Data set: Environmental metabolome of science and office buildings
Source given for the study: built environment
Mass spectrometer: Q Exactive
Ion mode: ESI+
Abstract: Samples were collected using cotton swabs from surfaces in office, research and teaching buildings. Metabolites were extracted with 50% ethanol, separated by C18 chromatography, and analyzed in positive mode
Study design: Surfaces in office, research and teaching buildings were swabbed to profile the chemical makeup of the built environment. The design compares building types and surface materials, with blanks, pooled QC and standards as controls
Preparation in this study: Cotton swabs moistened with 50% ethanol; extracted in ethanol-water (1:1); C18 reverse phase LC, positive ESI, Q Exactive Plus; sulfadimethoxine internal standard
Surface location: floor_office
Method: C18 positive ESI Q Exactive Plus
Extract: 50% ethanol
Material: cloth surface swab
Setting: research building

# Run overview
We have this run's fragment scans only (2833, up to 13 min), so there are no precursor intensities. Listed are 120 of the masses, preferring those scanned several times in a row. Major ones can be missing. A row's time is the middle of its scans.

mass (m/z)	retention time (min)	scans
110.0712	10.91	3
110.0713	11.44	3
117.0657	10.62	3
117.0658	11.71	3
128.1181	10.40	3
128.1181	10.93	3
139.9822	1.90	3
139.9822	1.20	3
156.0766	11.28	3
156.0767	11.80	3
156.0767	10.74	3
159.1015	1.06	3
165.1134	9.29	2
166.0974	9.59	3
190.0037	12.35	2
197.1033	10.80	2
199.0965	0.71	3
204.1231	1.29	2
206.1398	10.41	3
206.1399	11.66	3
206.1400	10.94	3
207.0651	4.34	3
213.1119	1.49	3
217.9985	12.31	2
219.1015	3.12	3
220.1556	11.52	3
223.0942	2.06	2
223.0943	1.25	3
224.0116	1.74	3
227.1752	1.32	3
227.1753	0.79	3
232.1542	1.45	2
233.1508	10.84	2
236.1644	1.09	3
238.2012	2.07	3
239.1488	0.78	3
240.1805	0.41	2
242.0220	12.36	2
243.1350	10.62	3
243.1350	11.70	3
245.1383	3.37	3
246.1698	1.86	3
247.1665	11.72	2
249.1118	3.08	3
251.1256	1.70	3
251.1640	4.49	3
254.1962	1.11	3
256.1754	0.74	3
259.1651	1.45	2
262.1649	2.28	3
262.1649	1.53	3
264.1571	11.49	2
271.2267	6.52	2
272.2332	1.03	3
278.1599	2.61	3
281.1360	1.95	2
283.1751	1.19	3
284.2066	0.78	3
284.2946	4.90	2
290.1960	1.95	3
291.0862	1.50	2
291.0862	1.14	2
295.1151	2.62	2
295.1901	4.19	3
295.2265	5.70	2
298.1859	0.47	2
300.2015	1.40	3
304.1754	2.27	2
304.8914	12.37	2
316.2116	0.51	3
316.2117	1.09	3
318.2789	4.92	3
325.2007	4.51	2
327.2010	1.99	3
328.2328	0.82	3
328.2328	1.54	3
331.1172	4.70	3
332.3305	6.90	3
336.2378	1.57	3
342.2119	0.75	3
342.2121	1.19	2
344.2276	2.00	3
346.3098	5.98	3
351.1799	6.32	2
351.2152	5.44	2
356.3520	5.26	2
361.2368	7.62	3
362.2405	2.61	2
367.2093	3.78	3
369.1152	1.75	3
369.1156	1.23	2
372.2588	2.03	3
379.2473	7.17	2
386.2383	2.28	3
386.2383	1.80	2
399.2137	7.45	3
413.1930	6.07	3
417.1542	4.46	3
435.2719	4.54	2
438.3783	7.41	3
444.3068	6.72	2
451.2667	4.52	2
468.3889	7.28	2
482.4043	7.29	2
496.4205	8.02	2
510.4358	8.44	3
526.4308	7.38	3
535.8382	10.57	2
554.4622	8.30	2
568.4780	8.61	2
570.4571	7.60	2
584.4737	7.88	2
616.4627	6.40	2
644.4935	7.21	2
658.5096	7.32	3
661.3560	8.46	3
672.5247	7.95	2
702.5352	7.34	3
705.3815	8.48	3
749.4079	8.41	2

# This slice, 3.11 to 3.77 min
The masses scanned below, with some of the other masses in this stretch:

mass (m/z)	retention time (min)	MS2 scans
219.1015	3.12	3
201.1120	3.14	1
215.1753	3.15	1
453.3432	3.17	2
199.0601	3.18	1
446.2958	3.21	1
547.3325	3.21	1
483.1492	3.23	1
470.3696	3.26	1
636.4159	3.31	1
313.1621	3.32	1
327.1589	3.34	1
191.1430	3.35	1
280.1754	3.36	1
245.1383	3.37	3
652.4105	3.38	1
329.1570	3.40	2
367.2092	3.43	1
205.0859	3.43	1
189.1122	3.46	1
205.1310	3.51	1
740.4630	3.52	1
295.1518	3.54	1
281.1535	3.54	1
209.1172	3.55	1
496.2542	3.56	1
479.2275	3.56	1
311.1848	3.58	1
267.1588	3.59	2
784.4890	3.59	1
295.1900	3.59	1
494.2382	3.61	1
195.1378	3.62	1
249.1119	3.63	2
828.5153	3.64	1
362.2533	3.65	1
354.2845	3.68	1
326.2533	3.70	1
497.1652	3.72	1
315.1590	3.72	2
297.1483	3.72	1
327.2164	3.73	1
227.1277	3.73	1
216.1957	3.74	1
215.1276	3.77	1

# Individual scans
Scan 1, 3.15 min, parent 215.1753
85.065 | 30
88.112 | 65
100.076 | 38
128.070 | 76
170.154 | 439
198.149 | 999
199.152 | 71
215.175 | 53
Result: [M+H]+ of C11H22N2O2; best candidate, uncertain: N'-pentylhexanediamide, CCCCCNC(=O)CCCCC(N)=O. Class: Fatty Acyls.
Structure candidates for C11H22N2O2 [M+H]+, most likely first:
N'-pentylhexanediamide, CCCCCNC(=O)CCCCC(N)=O, p=0.51
N'-(3-methylbutyl)hexanediamide, CC(C)CCNC(=O)CCCCC(N)=O, p=0.09
not listed, p=0.40
Fragment ions:
m/z 215.175 C11H23N2O2+ precursor
m/z 198.149 C11H20NO2+ (NH3 lost)
m/z 170.154 C10H20NO+ (CH3NO lost)
m/z 128.070 C6H10NO2+ (C5H13N lost)
m/z 88.112 C5H14N+ (C6H9NO2 lost)

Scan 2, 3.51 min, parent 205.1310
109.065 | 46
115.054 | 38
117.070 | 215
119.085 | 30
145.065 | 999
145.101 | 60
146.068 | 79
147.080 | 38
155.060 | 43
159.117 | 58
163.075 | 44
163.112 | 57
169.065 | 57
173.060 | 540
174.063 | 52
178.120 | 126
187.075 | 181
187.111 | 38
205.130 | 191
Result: Tentative composition C10H18N2NaO+. A better scan would help confirm this. Some main peaks are unassigned, so the spectrum may be mixed.

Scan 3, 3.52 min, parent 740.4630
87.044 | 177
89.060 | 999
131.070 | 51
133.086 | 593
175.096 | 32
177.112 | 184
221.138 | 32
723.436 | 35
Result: [M+NH4]+ of C32H66O17, probably HO-PEG16-OH, OCCOCCOCCOCCOCCOCCOCCOCCOCCOCCOCCOCCOCCOCCOCCOCCO. Class: Organooxygen compounds.
Structure candidates for C32H66O17 [M+NH4]+, most likely first:
HO-PEG16-OH, OCCOCCOCCOCCOCCOCCOCCOCCOCCOCCOCCOCCOCCOCCOCCOCCO, p=0.84
not listed, p=0.16
Fragment ions:
m/z 177.112 C8H17O4+
m/z 133.086 C6H13O3+
m/z 131.070 C6H11O3+
m/z 89.060 C4H9O2+
m/z 87.044 C4H7O2+

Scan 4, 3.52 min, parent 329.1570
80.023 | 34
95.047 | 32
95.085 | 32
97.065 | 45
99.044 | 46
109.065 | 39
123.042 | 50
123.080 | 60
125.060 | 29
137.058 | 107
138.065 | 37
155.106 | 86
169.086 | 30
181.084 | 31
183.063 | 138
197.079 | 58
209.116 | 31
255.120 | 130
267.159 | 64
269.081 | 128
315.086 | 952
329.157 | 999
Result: Tentative composition C14H26NaO7+. The call may need more than this one scan.

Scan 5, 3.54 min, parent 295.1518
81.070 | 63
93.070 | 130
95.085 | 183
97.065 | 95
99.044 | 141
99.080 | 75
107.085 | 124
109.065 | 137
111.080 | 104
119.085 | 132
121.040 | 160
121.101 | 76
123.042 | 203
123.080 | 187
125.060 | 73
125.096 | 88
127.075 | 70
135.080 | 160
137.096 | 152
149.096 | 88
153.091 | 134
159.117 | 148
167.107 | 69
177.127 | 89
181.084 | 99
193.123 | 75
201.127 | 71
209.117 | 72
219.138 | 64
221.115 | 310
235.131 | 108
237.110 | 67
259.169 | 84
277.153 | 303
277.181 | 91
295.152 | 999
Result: Tentative composition C14H24NaO5+. This ion alone may not settle the call.
Fragment ions:
m/z 295.152 C14H24NaO5+ precursor
m/z 237.110 C11H18NaO4+ (C3H6O lost)
m/z 235.131 C12H20NaO3+ (C2H4O2 lost)
m/z 221.115 C11H18NaO3+ (C3H6O2 lost)
m/z 219.138 C14H19O2+
m/z 209.117 C12H17O3+
m/z 201.127 C14H17O+
m/z 193.123 C12H17O2+
m/z 181.084 C8H14NaO3+ (C6H10O2 lost)
m/z 177.127 C12H17O+
m/z 167.107 C10H15O2+ (C4H9NaO3 lost)
m/z 159.117 C12H15+
m/z 153.091 C9H13O2+ (C5H11NaO3 lost)
m/z 149.096 C10H13O+
m/z 137.096 C9H13O+ (C5H11NaO4 lost)
m/z 135.080 C9H11O+
m/z 127.075 C7H11O2+ (C7H13NaO3 lost)
m/z 125.096 C8H13O+ (C6H11NaO4 lost)
m/z 125.060 C7H9O2+ (C7H15NaO3 lost)
m/z 123.080 C8H11O+ (C6H13NaO4 lost)
m/z 123.042 C5H8NaO2+ (C9H16O3 lost)
m/z 121.101 C9H13+ (C5H11NaO5 lost)
m/z 119.085 C9H11+
m/z 111.080 C7H11O+ (C7H13NaO4 lost)
m/z 109.065 C7H9O+ (C7H15NaO4 lost)
m/z 107.085 C8H11+ (C6H13NaO5 lost)
m/z 99.080 C6H11O+ (C8H13NaO4 lost)
m/z 99.044 C5H7O2+ (C9H17NaO3 lost)
m/z 97.065 C6H9O+ (C8H15NaO4 lost)
m/z 95.085 C7H11+
m/z 93.070 C7H9+
m/z 81.070 C6H9+

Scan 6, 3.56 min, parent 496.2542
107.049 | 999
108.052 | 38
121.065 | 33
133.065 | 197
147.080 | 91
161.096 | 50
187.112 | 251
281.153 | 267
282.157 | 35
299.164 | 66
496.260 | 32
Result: Tentatively OCC1OC(OC(CCc2ccc(O)cc2)CC(O)CCc2ccc(O)cc2)C(O)C(O)C1O or a related isomer (C25H34O9, [M+NH4]+).
Fragment ions:
m/z 299.164 C19H23O3+ (C6H15NO6 lost)
m/z 187.112 C13H15O+
m/z 161.096 C11H13O+
m/z 147.080 C10H11O+
m/z 133.065 C9H9O+
m/z 107.049 C7H7O+

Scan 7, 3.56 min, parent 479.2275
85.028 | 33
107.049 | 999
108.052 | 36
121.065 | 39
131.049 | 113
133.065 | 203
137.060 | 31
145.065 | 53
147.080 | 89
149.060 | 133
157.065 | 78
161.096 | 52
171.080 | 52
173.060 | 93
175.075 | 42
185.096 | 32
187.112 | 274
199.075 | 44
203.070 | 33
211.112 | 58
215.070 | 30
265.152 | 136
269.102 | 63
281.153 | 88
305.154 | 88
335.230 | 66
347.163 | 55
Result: Appears at about the same time as scan 6, and together they fit one molecule, C25H34O9, as [M+NH4]+ there and [M+H]+ here. Tentatively OCC1OC(OC(CCc2ccc(O)cc2)CC(O)CCc2ccc(O)cc2)C(O)C(O)C1O or a related isomer (C25H34O9, [M+H]+).
Fragment ions:
m/z 347.163 C23H23O3+
m/z 281.153 C19H21O2+ (C6H14O7 lost)
m/z 269.102 C13H17O6+
m/z 211.112 C15H15O+
m/z 199.075 C13H11O2+
m/z 187.112 C13H15O+
m/z 175.075 C11H11O2+
m/z 173.060 C11H9O2+
m/z 171.080 C12H11O+
m/z 161.096 C11H13O+
m/z 157.065 C11H9O+
m/z 149.060 C9H9O2+
m/z 147.080 C10H11O+
m/z 145.065 C10H9O+
m/z 133.065 C9H9O+
m/z 131.049 C9H7O+
m/z 107.049 C7H7O+

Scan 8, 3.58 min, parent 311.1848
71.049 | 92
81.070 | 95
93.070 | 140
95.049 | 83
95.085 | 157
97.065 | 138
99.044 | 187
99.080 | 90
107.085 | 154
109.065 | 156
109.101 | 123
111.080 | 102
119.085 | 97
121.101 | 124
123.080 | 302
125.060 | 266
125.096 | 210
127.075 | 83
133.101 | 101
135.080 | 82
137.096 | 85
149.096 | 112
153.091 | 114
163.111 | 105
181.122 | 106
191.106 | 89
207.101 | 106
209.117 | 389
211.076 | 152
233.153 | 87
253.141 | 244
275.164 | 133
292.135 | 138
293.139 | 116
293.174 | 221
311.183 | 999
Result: Mass differences fit H2O to 293.174, 2 H2O to 275.164. Formula candidates: C17H27O5+, score 0.81. Under C17H27O5+: fragments: 293.174 C17H25O4+, 275.164 C17H23O3+, 233.153 C15H21O2+, 209.117 C12H17O3+, 207.101 C12H15O3+, 191.106 C12H15O2+, 181.122 C11H17O2+, 163.111 C11H15O+, 153.091 C9H13O2+, 149.096 C10H13O+, 137.096 C9H13O+, 135.080 C9H11O+, 133.101 C10H13+, 127.075 C7H11O2+, 125.096 C8H13O+, 125.060 C7H9O2+, 123.080 C8H11O+, 121.101 C9H13+, 119.085 C9H11+, 111.080 C7H11O+, 109.101 C8H13+, 109.065 C7H9O+, 107.085 C8H11+, 99.080 C6H11O+, 99.044 C5H7O2+, 97.065 C6H9O+, 95.085 C7H11+, 95.049 C6H7O+, 93.070 C7H9+, 81.070 C6H9+, 71.049 C4H7O+. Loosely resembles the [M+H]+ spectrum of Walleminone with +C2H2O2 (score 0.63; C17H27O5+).

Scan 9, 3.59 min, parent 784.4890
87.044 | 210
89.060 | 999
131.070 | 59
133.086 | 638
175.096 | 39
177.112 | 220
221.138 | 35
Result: [M+NH4]+ of C34H70O18, probably HO-PEG17-OH, OCCOCCOCCOCCOCCOCCOCCOCCOCCOCCOCCOCCOCCOCCOCCOCCOCCO. Class: Organooxygen compounds.
Structure candidates for C34H70O18 [M+NH4]+, most likely first:
HO-PEG17-OH, OCCOCCOCCOCCOCCOCCOCCOCCOCCOCCOCCOCCOCCOCCOCCOCCOCCO, p=0.87
not listed, p=0.13
Fragment ions:
m/z 177.112 C8H17O4+
m/z 133.086 C6H13O3+
m/z 131.070 C6H11O3+
m/z 89.060 C4H9O2+
m/z 87.044 C4H7O2+

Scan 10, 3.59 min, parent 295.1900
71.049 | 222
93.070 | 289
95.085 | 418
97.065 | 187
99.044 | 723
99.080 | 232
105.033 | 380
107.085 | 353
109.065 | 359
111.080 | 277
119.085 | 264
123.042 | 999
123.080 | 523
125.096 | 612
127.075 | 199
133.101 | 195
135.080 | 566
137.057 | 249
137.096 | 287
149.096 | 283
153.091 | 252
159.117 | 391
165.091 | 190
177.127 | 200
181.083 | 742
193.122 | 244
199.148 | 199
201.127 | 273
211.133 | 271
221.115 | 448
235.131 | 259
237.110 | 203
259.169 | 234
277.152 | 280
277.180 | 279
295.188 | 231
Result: Likely formula C17H26O4 ([M+H]+, ion C17H27O4+).
Fragment ions:
m/z 295.188 C17H27O4+ precursor
m/z 277.180 C17H25O3+ (H2O lost)
m/z 259.169 C17H23O2+ (2 H2O lost)
m/z 211.133 C12H19O3+ (C5H8O lost)
m/z 201.127 C14H17O+
m/z 199.148 C15H19+
m/z 193.122 C12H17O2+ (C5H10O2 lost)
m/z 177.127 C12H17O+ (C5H10O3 lost)
m/z 165.091 C10H13O2+ (C7H14O2 lost)
m/z 159.117 C12H15+ (C5H12O4 lost)
m/z 153.091 C9H13O2+ (C8H14O2 lost)
m/z 149.096 C10H13O+ (C7H14O3 lost)
m/z 137.096 C9H13O+ (C8H14O3 lost)
m/z 135.080 C9H11O+ (C8H16O3 lost)
m/z 133.101 C10H13+ (C7H14O4 lost)
m/z 127.075 C7H11O2+ (C10H16O2 lost)
m/z 125.096 C8H13O+ (C9H14O3 lost)
m/z 123.080 C8H11O+ (C9H16O3 lost)
m/z 119.085 C9H11+ (C8H16O4 lost)
m/z 111.080 C7H11O+ (C10H16O3 lost)
m/z 109.065 C7H9O+ (C10H18O3 lost)
m/z 107.085 C8H11+ (C9H16O4 lost)
m/z 105.033 C7H5O+ (C10H22O3 lost)
m/z 99.080 C6H11O+ (C11H16O3 lost)
m/z 99.044 C5H7O2+ (C12H20O2 lost)
m/z 97.065 C6H9O+ (C11H18O3 lost)
m/z 95.085 C7H11+
m/z 93.070 C7H9+
m/z 71.049 C4H7O+

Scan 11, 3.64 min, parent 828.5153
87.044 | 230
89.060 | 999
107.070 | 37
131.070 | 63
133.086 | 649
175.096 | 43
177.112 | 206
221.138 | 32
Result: [M+NH4]+ of C36H74O19, probably OCCOCCOCCOCCOCCOCCOCCOCCOCCOCCOCCOCCOCCOCCOCCOCCOCCOCCO. Class: Organooxygen compounds.
Structure candidates for C36H74O19 [M+NH4]+, most likely first:
OCCOCCOCCOCCOCCOCCOCCOCCOCCOCCOCCOCCOCCOCCOCCOCCOCCOCCO, p=0.70
not listed, p=0.30
Fragment ions:
m/z 177.112 C8H17O4+
m/z 175.096 C8H15O4+
m/z 133.086 C6H13O3+
m/z 131.070 C6H11O3+
m/z 89.060 C4H9O2+
m/z 87.044 C4H7O2+

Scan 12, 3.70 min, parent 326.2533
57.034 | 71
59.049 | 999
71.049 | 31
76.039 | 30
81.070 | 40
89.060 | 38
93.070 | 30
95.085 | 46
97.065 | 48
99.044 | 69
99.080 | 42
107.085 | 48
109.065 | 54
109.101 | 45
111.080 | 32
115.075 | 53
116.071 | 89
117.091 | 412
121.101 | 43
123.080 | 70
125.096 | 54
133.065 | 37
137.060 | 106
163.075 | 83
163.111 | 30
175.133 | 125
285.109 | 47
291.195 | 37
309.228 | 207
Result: [M+NH4]+ of C15H32O6; probably PPG (5), CC(O)COC(C)COC(C)COC(C)COC(C)CO or a near isomer. Class: Organooxygen compounds.
Structure candidates for C15H32O6 [M+NH4]+, most likely first:
PPG (5), CC(O)COC(C)COC(C)COC(C)COC(C)CO, p=0.27
OCCCOCCCOCCCOCCCOCCCO, p=0.15
not listed, p=0.58
Fragment ions:
m/z 309.228 C15H33O6+ (NH3 lost)
m/z 175.133 C9H19O3+
m/z 137.060 C8H9O2+
m/z 125.096 C8H13O+
m/z 123.080 C8H11O+
m/z 121.101 C9H13+
m/z 117.091 C6H13O2+
m/z 115.075 C6H11O2+
m/z 109.101 C8H13+
m/z 109.065 C7H9O+
m/z 107.085 C8H11+
m/z 99.080 C6H11O+
m/z 99.044 C5H7O2+
m/z 97.065 C6H9O+
m/z 95.085 C7H11+
m/z 81.070 C6H9+
m/z 59.049 C3H7O+
m/z 57.034 C3H5O+

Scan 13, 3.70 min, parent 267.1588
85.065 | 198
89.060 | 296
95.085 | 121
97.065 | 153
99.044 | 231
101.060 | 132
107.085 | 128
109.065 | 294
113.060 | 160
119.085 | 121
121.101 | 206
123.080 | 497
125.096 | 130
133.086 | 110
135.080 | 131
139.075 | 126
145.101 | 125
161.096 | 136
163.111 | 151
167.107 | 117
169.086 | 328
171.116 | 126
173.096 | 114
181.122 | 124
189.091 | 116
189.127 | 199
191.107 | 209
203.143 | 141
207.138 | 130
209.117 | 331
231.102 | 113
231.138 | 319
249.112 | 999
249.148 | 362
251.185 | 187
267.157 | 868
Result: Mass differences fit H2O to 249.148, 2 H2O to 231.138, CH2O2 + H2O to 203.143, C6H10O4 to 121.101. Fragments with one fitting formula: 163.111 C11H15O+, 145.101 C11H13+, 135.080 C9H11O+, 133.086 C6H13O3+, 125.096 C8H13O+, 123.080 C8H11O+, 121.101 C9H13+, 119.085 C9H11+, 113.060 C6H9O2+, 109.065 C7H9O+, 107.085 C8H11+, 101.060 C5H9O2+, 99.044 C5H7O2+, 97.065 C6H9O+, 95.085 C7H11+, 89.060 C4H9O2+, 85.065 C5H9O+. Often a marker: 89.060 (polyethylene glycol unit); isomers are possible.

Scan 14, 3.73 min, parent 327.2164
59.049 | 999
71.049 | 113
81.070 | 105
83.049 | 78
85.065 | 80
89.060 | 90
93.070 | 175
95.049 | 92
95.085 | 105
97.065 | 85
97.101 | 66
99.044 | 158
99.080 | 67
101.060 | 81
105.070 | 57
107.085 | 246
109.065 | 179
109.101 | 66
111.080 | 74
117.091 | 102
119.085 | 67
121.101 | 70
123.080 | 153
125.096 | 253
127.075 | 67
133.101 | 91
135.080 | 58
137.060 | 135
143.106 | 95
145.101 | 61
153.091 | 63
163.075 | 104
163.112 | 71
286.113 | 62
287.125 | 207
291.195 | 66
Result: Likely formula C18H30O5 ([M+H]+, ion C18H31O5+).
Fragment ions:
m/z 291.195 C18H27O3+ (2 H2O lost)
m/z 163.112 C11H15O+ (C7H16O4 lost)
m/z 163.075 C10H11O2+
m/z 153.091 C9H13O2+ (C9H18O3 lost)
m/z 145.101 C11H13+
m/z 143.106 C8H15O2+ (C10H16O3 lost)
m/z 137.060 C8H9O2+ (C10H22O3 lost)
m/z 135.080 C9H11O+ (C9H20O4 lost)
m/z 133.101 C10H13+ (C8H18O5 lost)
m/z 127.075 C7H11O2+
m/z 125.096 C8H13O+
m/z 123.080 C8H11O+
m/z 121.101 C9H13+
m/z 119.085 C9H11+
m/z 117.091 C6H13O2+
m/z 111.080 C7H11O+
m/z 109.101 C8H13+
m/z 109.065 C7H9O+
m/z 107.085 C8H11+
m/z 105.070 C8H9+
m/z 101.060 C5H9O2+
m/z 99.080 C6H11O+
m/z 99.044 C5H7O2+
m/z 97.101 C7H13+
m/z 97.065 C6H9O+
m/z 95.085 C7H11+
m/z 95.049 C6H7O+
m/z 93.070 C7H9+
m/z 85.065 C5H9O+
m/z 83.049 C5H7O+
m/z 81.070 C6H9+
m/z 71.049 C4H7O+
m/z 59.049 C3H7O+

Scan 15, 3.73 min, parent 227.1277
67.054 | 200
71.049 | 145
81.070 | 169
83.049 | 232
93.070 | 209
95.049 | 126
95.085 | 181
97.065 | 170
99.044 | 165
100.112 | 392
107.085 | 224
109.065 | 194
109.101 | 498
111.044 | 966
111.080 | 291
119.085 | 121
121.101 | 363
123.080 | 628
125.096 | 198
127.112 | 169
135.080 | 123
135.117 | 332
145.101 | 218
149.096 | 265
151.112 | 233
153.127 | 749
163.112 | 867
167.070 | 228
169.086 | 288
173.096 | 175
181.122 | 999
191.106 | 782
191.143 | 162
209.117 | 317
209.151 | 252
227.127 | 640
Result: Likely formula C12H18O4 ([M+H]+, ion C12H19O4+).
Fragment ions:
m/z 227.127 C12H19O4+ precursor
m/z 209.117 C12H17O3+ (H2O lost)
m/z 191.106 C12H15O2+ (2 H2O lost)
m/z 181.122 C11H17O2+ (CH2O2 lost)
m/z 173.096 C12H13O+ (3 H2O lost)
m/z 169.086 C9H13O3+ (C3H6O lost)
m/z 167.070 C9H11O3+ (C3H8O lost)
m/z 163.112 C11H15O+ (CH2O2 + H2O lost)
m/z 153.127 C10H17O+ (C2H2O3 lost)
m/z 151.112 C10H15O+ (C2H4O3 lost)
m/z 149.096 C10H13O+ (C2H6O3 lost)
m/z 145.101 C11H13+
m/z 135.117 C10H15+ (C2H4O4 lost)
m/z 135.080 C9H11O+ (C3H8O3 lost)
m/z 127.112 C8H15O+ (C4H4O3 lost)
m/z 125.096 C8H13O+ (C4H6O3 lost)
m/z 123.080 C8H11O+ (C4H8O3 lost)
m/z 121.101 C9H13+ (C3H6O4 lost)
m/z 119.085 C9H11+ (C3H8O4 lost)
m/z 111.080 C7H11O+ (C5H8O3 lost)
m/z 111.044 C6H7O2+ (C6H12O2 lost)
m/z 109.101 C8H13+ (C4H6O4 lost)
m/z 109.065 C7H9O+ (C5H10O3 lost)
m/z 107.085 C8H11+ (C4H8O4 lost)
m/z 99.044 C5H7O2+ (C7H12O2 lost)
m/z 97.065 C6H9O+ (C6H10O3 lost)
m/z 95.085 C7H11+ (C5H8O4 lost)
m/z 95.049 C6H7O+ (C6H12O3 lost)
m/z 93.070 C7H9+ (C5H10O4 lost)
m/z 83.049 C5H7O+ (C7H12O3 lost)
m/z 81.070 C6H9+ (C6H10O4 lost)
m/z 71.049 C4H7O+ (C8H12O3 lost)
m/z 67.054 C5H7+ (C7H12O4 lost)

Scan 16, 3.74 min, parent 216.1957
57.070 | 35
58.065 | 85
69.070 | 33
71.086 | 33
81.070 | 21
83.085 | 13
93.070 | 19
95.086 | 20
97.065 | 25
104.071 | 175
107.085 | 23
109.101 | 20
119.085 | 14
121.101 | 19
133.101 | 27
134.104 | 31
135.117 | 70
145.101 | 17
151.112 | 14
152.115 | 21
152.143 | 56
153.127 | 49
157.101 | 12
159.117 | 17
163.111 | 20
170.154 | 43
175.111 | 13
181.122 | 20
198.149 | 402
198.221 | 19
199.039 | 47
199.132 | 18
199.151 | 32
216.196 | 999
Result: Likely formula C12H25NO2 ([M+H]+, ion C12H26NO2+). Class: Carboxylic acids and derivatives.
Fragment ions:
m/z 216.196 C12H26NO2+ precursor
m/z 170.154 C10H20NO+ (C2H6O lost)
m/z 153.127 C10H17O+
m/z 152.143 C10H18N+
m/z 135.117 C10H15+
m/z 121.101 C9H13+
m/z 109.101 C8H13+
m/z 107.085 C8H11+
m/z 104.071 C4H10NO2+ (C8H16 lost)
m/z 97.065 C6H9O+
m/z 95.086 C7H11+
m/z 93.070 C7H9+
m/z 81.070 C6H9+
m/z 71.086 C5H11+ (C7H15NO2 lost)
m/z 69.070 C5H9+ (C7H17NO2 lost)
m/z 58.065 C3H8N+ (C9H18O2 lost)
m/z 57.070 C4H9+ (C8H17NO2 lost)

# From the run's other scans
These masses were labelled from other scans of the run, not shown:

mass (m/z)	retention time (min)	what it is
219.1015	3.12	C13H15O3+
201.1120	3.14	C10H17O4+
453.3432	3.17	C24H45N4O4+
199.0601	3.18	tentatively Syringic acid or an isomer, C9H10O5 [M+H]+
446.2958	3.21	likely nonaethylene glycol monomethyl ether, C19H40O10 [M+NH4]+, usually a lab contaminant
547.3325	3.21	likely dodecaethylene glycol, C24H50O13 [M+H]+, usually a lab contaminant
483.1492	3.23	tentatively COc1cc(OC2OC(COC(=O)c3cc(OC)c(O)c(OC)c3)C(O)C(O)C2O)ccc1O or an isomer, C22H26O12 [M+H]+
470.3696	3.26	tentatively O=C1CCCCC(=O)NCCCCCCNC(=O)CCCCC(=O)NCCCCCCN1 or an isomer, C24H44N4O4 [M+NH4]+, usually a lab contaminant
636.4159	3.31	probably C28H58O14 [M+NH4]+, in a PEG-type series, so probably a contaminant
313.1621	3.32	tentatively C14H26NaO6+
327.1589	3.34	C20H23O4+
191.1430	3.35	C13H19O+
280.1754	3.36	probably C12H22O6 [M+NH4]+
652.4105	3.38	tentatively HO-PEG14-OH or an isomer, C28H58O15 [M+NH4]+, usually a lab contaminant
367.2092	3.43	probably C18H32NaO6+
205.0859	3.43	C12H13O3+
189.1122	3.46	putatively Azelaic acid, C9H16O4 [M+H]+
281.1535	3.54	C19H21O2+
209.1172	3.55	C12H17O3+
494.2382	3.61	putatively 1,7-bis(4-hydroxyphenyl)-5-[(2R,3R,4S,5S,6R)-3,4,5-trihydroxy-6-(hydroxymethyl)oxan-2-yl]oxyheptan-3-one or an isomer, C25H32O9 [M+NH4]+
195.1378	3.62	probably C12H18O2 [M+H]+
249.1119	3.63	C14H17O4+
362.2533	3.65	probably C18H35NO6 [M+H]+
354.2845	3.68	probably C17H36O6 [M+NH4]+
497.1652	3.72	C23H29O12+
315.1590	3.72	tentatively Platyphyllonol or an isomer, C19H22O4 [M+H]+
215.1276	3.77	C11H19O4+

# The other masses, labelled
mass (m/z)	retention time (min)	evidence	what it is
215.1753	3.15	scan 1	tentatively N'-pentylhexanediamide, C11H22N2O2 [M+H]+
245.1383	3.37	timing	probably [M+H-H2O]+ of the molecule that gives 280.1754 (C12H22O6)
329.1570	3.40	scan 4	tentatively C14H26NaO7+
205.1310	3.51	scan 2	tentatively C10H18N2NaO+ (the spectrum may be mixed)
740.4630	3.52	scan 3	likely HO-PEG16-OH, C32H66O17 [M+NH4]+, usually a lab contaminant
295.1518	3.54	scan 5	tentatively C14H24NaO5+
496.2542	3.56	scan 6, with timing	probably [M+NH4]+ of the molecule that gives 479.2275 (C25H34O9)
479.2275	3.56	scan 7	tentatively OCC1OC(OC(CCc2ccc(O)cc2)CC(O)CCc2ccc(O)cc2)C(O)C(O)C1O or an isomer, C25H34O9 [M+H]+
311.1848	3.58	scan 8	unlabelled
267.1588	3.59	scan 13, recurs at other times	unlabelled (perhaps background, or a peak's tail)
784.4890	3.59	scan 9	likely HO-PEG17-OH, C34H70O18 [M+NH4]+, usually a lab contaminant
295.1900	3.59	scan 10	probably C17H26O4 [M+H]+
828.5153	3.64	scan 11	likely OCCOCCOCCOCCOCCOCCOCCOCCOCCOCCOCCOCCOCCOCCOCCOCCOCCOCCO, C36H74O19 [M+NH4]+, usually a lab contaminant
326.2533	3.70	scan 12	likely PPG (5) or an isomer, C15H32O6 [M+NH4]+, usually a lab contaminant
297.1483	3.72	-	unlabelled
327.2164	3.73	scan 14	probably C18H30O5 [M+H]+
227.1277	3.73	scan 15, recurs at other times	probably C12H18O4 [M+H]+ (perhaps background, or a peak's tail)
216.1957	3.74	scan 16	probably C12H25NO2 [M+H]+

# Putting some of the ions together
- At 3.36 min, 2 masses probably come from one molecule, C12H22O6: 280.1754 [M+NH4]+ and 245.1383 [M+H-H2O]+.
- At 3.56 min, 2 masses probably come from one molecule, tentatively OCC1OC(OC(CCc2ccc(O)cc2)CC(O)CCc2ccc(O)cc2)C(O)C(O)C1O or an isomer (C25H34O9): 479.2275 [M+H]+ and 496.2542 [M+NH4]+.